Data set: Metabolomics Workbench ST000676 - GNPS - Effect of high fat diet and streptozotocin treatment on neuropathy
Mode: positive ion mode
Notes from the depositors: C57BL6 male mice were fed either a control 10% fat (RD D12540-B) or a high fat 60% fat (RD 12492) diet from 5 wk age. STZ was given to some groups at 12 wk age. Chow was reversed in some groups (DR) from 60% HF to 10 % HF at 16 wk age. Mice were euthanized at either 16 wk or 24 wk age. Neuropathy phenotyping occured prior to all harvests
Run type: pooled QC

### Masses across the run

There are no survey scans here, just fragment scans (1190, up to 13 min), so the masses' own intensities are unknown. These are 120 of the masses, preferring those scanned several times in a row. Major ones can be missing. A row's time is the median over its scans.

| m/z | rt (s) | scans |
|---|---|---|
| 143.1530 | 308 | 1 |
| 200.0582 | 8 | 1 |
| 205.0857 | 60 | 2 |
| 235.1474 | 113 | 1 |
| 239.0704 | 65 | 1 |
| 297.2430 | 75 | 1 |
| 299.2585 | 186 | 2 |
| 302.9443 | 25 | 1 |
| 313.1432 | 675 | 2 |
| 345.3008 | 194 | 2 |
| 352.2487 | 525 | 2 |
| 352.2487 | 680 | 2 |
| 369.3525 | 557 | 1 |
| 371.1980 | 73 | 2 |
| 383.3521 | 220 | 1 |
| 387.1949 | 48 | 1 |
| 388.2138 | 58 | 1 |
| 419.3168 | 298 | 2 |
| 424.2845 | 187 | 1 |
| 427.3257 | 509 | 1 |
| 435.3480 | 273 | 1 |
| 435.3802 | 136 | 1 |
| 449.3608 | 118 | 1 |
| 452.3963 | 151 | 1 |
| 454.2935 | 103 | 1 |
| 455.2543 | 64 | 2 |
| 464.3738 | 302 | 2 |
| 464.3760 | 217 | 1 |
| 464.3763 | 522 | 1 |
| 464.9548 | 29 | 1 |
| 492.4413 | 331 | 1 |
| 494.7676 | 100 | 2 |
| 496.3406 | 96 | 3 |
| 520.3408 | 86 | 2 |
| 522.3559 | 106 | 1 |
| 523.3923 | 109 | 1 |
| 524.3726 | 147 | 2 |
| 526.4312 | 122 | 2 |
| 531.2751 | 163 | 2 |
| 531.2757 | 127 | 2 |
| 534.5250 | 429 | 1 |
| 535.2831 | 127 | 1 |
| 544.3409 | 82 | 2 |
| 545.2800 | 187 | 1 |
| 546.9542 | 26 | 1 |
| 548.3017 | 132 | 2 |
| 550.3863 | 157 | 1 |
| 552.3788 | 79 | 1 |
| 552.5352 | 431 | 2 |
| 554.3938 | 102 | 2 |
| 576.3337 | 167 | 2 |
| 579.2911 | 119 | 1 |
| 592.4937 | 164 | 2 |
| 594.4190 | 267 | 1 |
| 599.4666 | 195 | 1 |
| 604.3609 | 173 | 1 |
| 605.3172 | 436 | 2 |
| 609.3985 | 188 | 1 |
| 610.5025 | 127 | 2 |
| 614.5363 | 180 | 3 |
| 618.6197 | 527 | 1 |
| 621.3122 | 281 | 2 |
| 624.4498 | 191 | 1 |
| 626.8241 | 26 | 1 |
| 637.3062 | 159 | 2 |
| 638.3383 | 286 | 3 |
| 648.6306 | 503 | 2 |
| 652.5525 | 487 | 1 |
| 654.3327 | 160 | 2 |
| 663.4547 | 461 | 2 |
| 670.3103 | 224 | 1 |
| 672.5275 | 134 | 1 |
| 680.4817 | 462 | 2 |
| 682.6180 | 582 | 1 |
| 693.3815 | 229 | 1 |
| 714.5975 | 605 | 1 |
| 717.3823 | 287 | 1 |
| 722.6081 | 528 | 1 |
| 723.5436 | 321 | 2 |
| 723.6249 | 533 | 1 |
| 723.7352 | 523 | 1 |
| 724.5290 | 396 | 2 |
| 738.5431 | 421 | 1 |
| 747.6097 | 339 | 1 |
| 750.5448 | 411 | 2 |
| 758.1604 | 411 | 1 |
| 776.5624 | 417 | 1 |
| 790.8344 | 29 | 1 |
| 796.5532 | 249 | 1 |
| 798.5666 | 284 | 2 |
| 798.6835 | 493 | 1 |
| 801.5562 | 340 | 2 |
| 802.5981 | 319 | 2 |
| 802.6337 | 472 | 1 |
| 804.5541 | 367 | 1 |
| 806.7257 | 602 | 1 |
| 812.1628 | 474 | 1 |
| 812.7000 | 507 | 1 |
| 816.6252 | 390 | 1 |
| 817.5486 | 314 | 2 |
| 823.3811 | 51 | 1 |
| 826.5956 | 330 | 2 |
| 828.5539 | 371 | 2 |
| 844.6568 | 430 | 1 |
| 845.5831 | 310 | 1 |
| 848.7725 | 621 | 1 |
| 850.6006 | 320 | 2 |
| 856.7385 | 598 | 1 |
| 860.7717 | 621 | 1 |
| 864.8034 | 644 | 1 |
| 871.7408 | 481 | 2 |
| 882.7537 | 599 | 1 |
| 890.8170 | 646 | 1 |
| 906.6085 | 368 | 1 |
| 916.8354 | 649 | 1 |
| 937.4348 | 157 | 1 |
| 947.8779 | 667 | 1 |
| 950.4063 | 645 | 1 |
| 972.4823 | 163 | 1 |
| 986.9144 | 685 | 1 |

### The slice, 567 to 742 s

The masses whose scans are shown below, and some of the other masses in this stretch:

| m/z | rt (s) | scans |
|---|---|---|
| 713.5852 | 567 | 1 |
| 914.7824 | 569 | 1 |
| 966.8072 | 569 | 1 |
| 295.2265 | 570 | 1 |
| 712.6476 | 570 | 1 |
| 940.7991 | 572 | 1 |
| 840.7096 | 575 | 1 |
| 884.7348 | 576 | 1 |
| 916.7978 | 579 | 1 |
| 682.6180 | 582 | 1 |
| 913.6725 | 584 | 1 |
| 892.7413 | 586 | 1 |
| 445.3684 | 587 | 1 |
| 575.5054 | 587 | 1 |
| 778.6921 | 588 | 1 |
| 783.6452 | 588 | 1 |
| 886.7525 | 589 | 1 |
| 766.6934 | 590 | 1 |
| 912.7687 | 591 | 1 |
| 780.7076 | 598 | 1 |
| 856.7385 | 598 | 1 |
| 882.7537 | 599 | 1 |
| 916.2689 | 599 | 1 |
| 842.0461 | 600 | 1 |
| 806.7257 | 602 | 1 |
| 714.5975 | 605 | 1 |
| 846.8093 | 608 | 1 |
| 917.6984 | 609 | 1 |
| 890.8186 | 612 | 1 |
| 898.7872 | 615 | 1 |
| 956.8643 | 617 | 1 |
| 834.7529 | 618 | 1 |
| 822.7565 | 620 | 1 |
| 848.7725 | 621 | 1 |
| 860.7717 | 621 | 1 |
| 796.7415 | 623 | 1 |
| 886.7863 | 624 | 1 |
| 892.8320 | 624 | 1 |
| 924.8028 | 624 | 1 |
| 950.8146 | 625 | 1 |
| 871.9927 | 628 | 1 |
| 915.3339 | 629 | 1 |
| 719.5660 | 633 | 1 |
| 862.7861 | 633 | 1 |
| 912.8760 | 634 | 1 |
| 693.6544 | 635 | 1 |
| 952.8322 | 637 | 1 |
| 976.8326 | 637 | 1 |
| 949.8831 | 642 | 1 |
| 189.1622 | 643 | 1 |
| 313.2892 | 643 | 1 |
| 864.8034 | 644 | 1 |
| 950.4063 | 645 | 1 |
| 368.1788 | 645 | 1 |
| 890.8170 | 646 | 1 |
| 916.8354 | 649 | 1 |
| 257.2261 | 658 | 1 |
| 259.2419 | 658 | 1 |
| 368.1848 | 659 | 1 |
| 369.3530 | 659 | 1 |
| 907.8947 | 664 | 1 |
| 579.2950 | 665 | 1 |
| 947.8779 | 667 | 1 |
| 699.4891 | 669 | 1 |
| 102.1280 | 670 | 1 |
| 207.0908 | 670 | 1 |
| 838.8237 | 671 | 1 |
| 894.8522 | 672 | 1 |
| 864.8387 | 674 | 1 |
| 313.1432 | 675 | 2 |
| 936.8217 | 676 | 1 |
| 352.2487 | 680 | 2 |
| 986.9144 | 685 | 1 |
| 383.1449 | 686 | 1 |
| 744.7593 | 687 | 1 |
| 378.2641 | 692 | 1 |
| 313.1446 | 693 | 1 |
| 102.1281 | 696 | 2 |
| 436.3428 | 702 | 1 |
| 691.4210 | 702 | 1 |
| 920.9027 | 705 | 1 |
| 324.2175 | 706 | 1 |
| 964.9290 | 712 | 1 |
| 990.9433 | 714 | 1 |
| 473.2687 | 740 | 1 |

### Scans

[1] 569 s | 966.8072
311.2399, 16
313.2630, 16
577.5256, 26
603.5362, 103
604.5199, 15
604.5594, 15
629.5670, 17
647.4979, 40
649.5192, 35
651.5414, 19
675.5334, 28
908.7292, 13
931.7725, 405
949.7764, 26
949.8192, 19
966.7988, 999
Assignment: Best ion formula, uncertain: C61H106NO7+. The selected precursor is its M+2 isotope peak.

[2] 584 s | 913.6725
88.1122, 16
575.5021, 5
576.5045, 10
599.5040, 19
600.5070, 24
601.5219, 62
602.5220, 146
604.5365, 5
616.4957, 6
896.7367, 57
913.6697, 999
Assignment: Best ion formula, uncertain: C57H94KO6+.
Assigned peaks: 599.5040 = C39H67O4+; 600.5070 = C41H69K+•; 601.5219 = C39H69O4+; 602.5220 = C41H71K+•; 913.6697 = C57H94KO6+ precursor

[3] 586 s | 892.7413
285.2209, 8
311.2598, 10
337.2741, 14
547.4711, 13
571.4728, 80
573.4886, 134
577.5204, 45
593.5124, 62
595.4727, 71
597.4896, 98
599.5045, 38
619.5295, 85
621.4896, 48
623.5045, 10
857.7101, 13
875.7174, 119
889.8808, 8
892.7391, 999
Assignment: Level 3: TG 54:8 | C57H94O6 | [M+NH4]+.
Assigned peaks: 285.2209 = C20H29O+; 311.2598 = C19H35O3+; 337.2741 = C21H37O3+; 547.4711 = C35H63O4+; 571.4728 = C37H63O4+; 573.4886 = C37H65O4+; 577.5204 = C37H69O4+; 593.5124 = C37H69O5+; 595.4727 = C39H63O4+; 597.4896 = C39H65O4+; 599.5045 = C39H67O4+; 619.5295 = C39H71O5+; 621.4896 = C41H65O4+; 623.5045 = C41H67O4+; 875.7174 = C57H95O6+ (loss of NH3); 892.7391 = C57H98NO6+ precursor

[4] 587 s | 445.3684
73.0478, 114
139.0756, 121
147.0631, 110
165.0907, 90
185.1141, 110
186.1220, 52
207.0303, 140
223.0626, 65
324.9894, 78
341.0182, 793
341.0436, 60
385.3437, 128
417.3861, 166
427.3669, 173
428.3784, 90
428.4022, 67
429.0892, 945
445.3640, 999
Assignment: Likely siloxane background ion. Estimated probability 0.95.

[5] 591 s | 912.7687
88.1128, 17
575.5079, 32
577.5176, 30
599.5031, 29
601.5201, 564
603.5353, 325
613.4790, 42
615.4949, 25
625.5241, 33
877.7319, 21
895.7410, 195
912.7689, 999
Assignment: Best ion formula, uncertain: C57H102NO7+.
Assigned peaks: 577.5176 = C37H69O4+; 599.5031 = C39H67O4+; 601.5201 = C39H69O4+; 603.5353 = C39H71O4+; 895.7410 = C57H99O7+ (loss of NH3); 912.7689 = C57H102NO7+ precursor

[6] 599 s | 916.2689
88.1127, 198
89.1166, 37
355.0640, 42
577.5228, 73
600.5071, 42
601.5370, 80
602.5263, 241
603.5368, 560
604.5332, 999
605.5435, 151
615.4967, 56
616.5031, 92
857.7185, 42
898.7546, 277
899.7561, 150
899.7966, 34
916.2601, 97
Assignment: Likely siloxane background ion. A better scan would help confirm this. Estimated probability 0.93.

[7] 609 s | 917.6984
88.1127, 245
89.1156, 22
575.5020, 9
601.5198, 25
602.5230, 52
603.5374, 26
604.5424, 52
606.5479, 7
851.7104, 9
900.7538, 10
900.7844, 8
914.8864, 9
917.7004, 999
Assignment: Composition C57H98KO6+; not identified further. Another ion of the same compound would help confirm this.

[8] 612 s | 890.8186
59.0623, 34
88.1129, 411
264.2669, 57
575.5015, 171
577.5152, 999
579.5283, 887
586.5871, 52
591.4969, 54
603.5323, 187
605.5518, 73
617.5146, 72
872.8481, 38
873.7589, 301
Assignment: Composition C56H108NO6+; not identified further. A better scan would help confirm this.

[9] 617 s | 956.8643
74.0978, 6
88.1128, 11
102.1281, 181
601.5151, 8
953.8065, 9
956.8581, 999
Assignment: Small ions: 102.1281 C6H16N+, 88.1128 C5H14N+. No confident formula. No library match.

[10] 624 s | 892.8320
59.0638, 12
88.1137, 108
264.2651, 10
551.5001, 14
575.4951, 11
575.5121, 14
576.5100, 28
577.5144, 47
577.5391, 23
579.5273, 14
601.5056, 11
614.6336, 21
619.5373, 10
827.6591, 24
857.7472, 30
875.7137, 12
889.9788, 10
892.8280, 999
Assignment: Best ion formula, uncertain: C56H110NO6+.

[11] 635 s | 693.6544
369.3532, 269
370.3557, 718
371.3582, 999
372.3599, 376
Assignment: Best ion formula, uncertain: C48H85O2+.

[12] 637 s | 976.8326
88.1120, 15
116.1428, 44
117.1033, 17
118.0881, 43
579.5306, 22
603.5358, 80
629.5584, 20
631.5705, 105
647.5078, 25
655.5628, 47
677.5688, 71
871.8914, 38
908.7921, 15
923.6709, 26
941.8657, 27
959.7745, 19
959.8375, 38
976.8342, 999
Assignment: Best ion formula, uncertain: C63H110NO6+. Estimated probability 0.80. Class: Glycerolipids.
Assigned peaks: 603.5358 = C39H71O4+; 631.5705 = C44H73NO+•; 677.5688 = C42H77O6+; 976.8342 = C63H110NO6+ precursor

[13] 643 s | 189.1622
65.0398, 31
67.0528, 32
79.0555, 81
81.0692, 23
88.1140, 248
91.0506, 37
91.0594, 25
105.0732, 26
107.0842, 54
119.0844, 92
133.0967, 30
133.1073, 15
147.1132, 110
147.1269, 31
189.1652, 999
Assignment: Small ions: 81.0692 C6H9+. No confident formula. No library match.

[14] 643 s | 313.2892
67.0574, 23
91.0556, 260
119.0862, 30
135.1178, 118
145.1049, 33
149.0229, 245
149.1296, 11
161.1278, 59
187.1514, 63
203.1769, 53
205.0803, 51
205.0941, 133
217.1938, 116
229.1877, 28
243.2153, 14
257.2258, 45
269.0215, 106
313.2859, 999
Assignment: Precursor loses C4H8 to 257.2258. Small ions: 135.1178 C10H15+, 119.0862 C9H11+. No confident formula. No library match.

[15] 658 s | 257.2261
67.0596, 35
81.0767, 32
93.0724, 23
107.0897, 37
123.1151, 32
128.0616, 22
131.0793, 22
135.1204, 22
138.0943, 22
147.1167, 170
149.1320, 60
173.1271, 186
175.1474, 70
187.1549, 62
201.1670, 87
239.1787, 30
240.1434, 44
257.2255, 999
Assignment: Composition C19H29+; not identified further. A better scan would help confirm this.

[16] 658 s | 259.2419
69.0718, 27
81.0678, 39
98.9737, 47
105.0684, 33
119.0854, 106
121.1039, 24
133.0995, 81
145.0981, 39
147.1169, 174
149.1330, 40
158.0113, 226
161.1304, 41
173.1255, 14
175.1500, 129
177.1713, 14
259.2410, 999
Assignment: Small ions: 149.1330 C11H17+, 147.1169 C11H15+, 119.0854 C9H11+. No confident formula. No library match.

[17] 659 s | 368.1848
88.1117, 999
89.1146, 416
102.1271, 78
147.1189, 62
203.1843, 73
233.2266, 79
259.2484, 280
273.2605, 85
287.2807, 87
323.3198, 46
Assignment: Small ions: 102.1271 C6H16N+, 88.1117 C5H14N+. No confident formula. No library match.

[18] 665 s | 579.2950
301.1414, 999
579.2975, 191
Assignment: Composition C32H44NaO8+; not identified further. A better scan would help confirm this. Estimated probability 0.97.
Assigned peaks: 301.1414 = C16H22NaO4+; 579.2975 = C32H44NaO8+ precursor

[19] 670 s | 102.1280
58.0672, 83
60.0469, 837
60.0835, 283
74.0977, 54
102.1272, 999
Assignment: Best ion formula, uncertain: C6H16N+. Some main peaks are unassigned, so the spectrum may be mixed.

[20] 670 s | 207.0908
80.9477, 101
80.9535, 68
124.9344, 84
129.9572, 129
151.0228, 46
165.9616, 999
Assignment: Likely inorganic or metal-containing ion. A better scan would help confirm this. Estimated probability 0.62.

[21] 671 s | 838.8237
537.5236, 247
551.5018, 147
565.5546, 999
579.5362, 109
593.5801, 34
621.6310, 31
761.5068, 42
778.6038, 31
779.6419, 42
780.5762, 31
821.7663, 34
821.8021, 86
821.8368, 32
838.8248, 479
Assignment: Best ion formula, uncertain: C53H108NO5+.
Assigned peaks: 537.5236 = C35H69O3+; 565.5546 = C37H73O3+; 838.8248 = C53H108NO5+ precursor

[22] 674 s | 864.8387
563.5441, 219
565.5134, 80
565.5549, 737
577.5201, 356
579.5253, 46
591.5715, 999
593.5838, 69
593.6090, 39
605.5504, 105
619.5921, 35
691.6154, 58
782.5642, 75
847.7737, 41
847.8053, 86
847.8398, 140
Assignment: Best ion formula, uncertain: C55H110NO5+.
Assigned peaks: 565.5549 = C37H73O3+; 591.5715 = C39H75O3+

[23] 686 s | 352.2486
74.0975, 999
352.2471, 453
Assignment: Composition C20H34NO4+; not identified further. A better scan would help confirm this. Estimated probability 0.95.
Assigned peaks: 74.0975 = C4H12N+; 352.2471 = C20H34NO4+ precursor

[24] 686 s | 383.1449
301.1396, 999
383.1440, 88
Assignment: Tentative formulas, best first: C17H23N2O8+, score 0.26. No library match.

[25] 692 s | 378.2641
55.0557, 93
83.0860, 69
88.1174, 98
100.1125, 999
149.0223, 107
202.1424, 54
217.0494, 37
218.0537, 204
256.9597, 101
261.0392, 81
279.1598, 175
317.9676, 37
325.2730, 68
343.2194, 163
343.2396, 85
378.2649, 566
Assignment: Best ion formula, uncertain: C22H36NO4+. A better scan would help confirm this. Estimated probability 0.77.
Assigned peaks: 83.0860 = C6H11+; 100.1125 = C6H14N+; 279.1598 = C16H23O4+ (loss of C6H13N); 378.2649 = C22H36NO4+ precursor

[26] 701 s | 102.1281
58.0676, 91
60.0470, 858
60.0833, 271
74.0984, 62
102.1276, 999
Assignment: Best ion formula, uncertain: C6H16N+. Possibly formed in the source. Some main peaks are unassigned, so the spectrum may be mixed.

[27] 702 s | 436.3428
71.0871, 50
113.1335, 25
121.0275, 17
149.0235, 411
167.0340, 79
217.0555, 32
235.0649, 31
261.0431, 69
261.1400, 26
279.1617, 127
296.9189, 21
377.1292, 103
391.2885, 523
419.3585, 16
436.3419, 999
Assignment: Best ion formula, uncertain: C26H46NO4+. Another ion of the same compound would help confirm this.

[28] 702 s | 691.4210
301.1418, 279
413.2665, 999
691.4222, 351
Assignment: Best ion formula, uncertain: C40H60NaO8+. Estimated probability 0.68.
Assigned peaks: 301.1418 = C16H22NaO4+; 413.2665 = C24H38NaO4+; 691.4222 = C40H60NaO8+ precursor

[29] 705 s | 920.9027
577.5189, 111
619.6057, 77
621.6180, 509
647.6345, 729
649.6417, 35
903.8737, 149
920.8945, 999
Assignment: Precursor loses NH3 to 903.8737. No confident formula. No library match. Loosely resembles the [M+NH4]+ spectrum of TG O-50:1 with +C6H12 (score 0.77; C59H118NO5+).

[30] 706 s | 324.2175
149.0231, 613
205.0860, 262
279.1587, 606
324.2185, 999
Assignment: Best ion formula, uncertain: C18H30NO4+. A better scan would help confirm this. Estimated probability 0.78.
Assigned peaks: 149.0231 = C8H5O3+; 279.1587 = C16H23O4+ (loss of C2H7N); 324.2185 = C18H30NO4+ precursor

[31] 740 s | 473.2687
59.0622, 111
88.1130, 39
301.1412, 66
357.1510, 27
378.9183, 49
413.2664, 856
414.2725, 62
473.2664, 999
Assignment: Tentative formulas, best first: C23H41N2O6S+, score 0.21. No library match.

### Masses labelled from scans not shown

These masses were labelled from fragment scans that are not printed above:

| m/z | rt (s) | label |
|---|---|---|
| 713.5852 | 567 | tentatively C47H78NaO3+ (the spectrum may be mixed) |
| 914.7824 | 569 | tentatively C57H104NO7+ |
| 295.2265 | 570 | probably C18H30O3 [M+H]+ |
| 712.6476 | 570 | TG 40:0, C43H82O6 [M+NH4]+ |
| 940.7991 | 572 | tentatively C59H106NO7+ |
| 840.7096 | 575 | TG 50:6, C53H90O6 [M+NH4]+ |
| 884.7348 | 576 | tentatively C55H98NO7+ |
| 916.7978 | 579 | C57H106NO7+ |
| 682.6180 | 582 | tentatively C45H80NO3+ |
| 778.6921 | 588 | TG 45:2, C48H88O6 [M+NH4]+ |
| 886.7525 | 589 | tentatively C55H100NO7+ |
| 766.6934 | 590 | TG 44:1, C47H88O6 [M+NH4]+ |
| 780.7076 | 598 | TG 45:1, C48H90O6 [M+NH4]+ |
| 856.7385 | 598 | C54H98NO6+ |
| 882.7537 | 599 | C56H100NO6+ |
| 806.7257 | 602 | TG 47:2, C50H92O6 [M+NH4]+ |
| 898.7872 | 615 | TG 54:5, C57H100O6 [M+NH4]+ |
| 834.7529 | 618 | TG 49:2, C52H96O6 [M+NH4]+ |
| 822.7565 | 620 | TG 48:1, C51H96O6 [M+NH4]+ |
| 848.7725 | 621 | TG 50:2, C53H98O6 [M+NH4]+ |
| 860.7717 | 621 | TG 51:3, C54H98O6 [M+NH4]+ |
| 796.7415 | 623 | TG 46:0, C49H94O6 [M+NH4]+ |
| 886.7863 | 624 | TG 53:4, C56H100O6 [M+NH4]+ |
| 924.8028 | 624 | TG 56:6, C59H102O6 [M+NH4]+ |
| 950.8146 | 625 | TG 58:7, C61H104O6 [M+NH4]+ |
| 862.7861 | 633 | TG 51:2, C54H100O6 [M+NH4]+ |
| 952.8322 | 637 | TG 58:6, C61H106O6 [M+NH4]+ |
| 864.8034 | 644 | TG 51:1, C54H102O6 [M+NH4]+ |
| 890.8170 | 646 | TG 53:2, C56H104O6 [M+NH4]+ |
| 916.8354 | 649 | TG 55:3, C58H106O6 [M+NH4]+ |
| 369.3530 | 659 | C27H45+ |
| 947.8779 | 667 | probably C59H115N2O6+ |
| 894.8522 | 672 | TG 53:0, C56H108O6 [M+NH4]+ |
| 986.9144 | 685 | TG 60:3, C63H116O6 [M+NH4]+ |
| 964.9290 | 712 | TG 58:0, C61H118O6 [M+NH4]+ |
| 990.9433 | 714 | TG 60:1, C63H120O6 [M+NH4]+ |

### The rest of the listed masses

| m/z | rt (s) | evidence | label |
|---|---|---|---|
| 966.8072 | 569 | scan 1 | perhaps an isotope peak of C61H106NO7+ |
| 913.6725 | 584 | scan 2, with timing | probably [M+K]+ of the molecule that gives 892.7413 (TG 54:8) |
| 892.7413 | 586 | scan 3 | TG 54:8, C57H94O6 [M+NH4]+ |
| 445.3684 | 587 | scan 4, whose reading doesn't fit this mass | not assigned |
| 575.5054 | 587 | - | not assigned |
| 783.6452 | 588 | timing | probably [M+Na]+ of the molecule that gives 778.6921 (TG 45:2) |
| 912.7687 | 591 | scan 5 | tentatively C57H102NO7+ |
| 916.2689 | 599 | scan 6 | probably a siloxane background ion |
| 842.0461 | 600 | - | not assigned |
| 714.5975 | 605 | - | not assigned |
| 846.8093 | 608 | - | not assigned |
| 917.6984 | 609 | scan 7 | probably C57H98KO6+ |
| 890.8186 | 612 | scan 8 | probably C56H108NO6+ |
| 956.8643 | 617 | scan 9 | not assigned |
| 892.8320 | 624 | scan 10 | tentatively C56H110NO6+ |
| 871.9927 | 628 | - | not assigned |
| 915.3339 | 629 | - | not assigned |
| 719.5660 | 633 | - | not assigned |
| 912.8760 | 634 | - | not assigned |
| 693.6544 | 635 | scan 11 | tentatively C48H85O2+ |
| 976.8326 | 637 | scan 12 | tentatively C63H110NO6+ |
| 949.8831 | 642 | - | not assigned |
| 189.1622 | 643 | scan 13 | not assigned |
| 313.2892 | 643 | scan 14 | not assigned |
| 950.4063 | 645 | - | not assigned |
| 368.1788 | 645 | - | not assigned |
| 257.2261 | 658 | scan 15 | probably C19H29+ |
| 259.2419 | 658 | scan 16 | not assigned |
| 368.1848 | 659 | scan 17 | not assigned |
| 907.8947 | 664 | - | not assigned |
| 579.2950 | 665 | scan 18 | probably C32H44NaO8+ |
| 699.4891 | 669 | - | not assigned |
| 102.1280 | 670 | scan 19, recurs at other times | tentatively C6H16N+ (the spectrum may be mixed) (perhaps background, or a peak's tail) |
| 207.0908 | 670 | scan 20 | probably an inorganic or metal-containing ion |
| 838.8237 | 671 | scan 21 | tentatively C53H108NO5+ |
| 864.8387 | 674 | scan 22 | tentatively C55H110NO5+ |
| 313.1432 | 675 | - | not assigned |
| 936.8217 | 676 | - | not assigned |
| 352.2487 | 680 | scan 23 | probably C20H34NO4+ |
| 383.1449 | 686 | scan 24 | not assigned |
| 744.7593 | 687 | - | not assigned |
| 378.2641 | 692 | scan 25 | tentatively C22H36NO4+ |
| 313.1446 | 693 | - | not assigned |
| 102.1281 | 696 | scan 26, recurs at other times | tentatively C6H16N+ (the spectrum may be mixed) (perhaps background, or a peak's tail) |
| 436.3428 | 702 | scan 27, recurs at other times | tentatively C26H46NO4+ (perhaps background, or a peak's tail) |
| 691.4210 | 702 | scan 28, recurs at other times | tentatively C40H60NaO8+ (perhaps background, or a peak's tail) |
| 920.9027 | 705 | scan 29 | not assigned |
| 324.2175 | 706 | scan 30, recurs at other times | tentatively C18H30NO4+ (perhaps background, or a peak's tail) |
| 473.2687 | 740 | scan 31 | not assigned |

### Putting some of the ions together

- At 586 s, 2 masses probably come from one molecule, TG 54:8 (C57H94O6): 892.7413 [M+NH4]+ and 913.6725 [M+K]+.
- At 588 s, 2 masses probably come from one molecule, TG 45:2 (C48H88O6): 778.6921 [M+NH4]+ and 783.6452 [M+Na]+.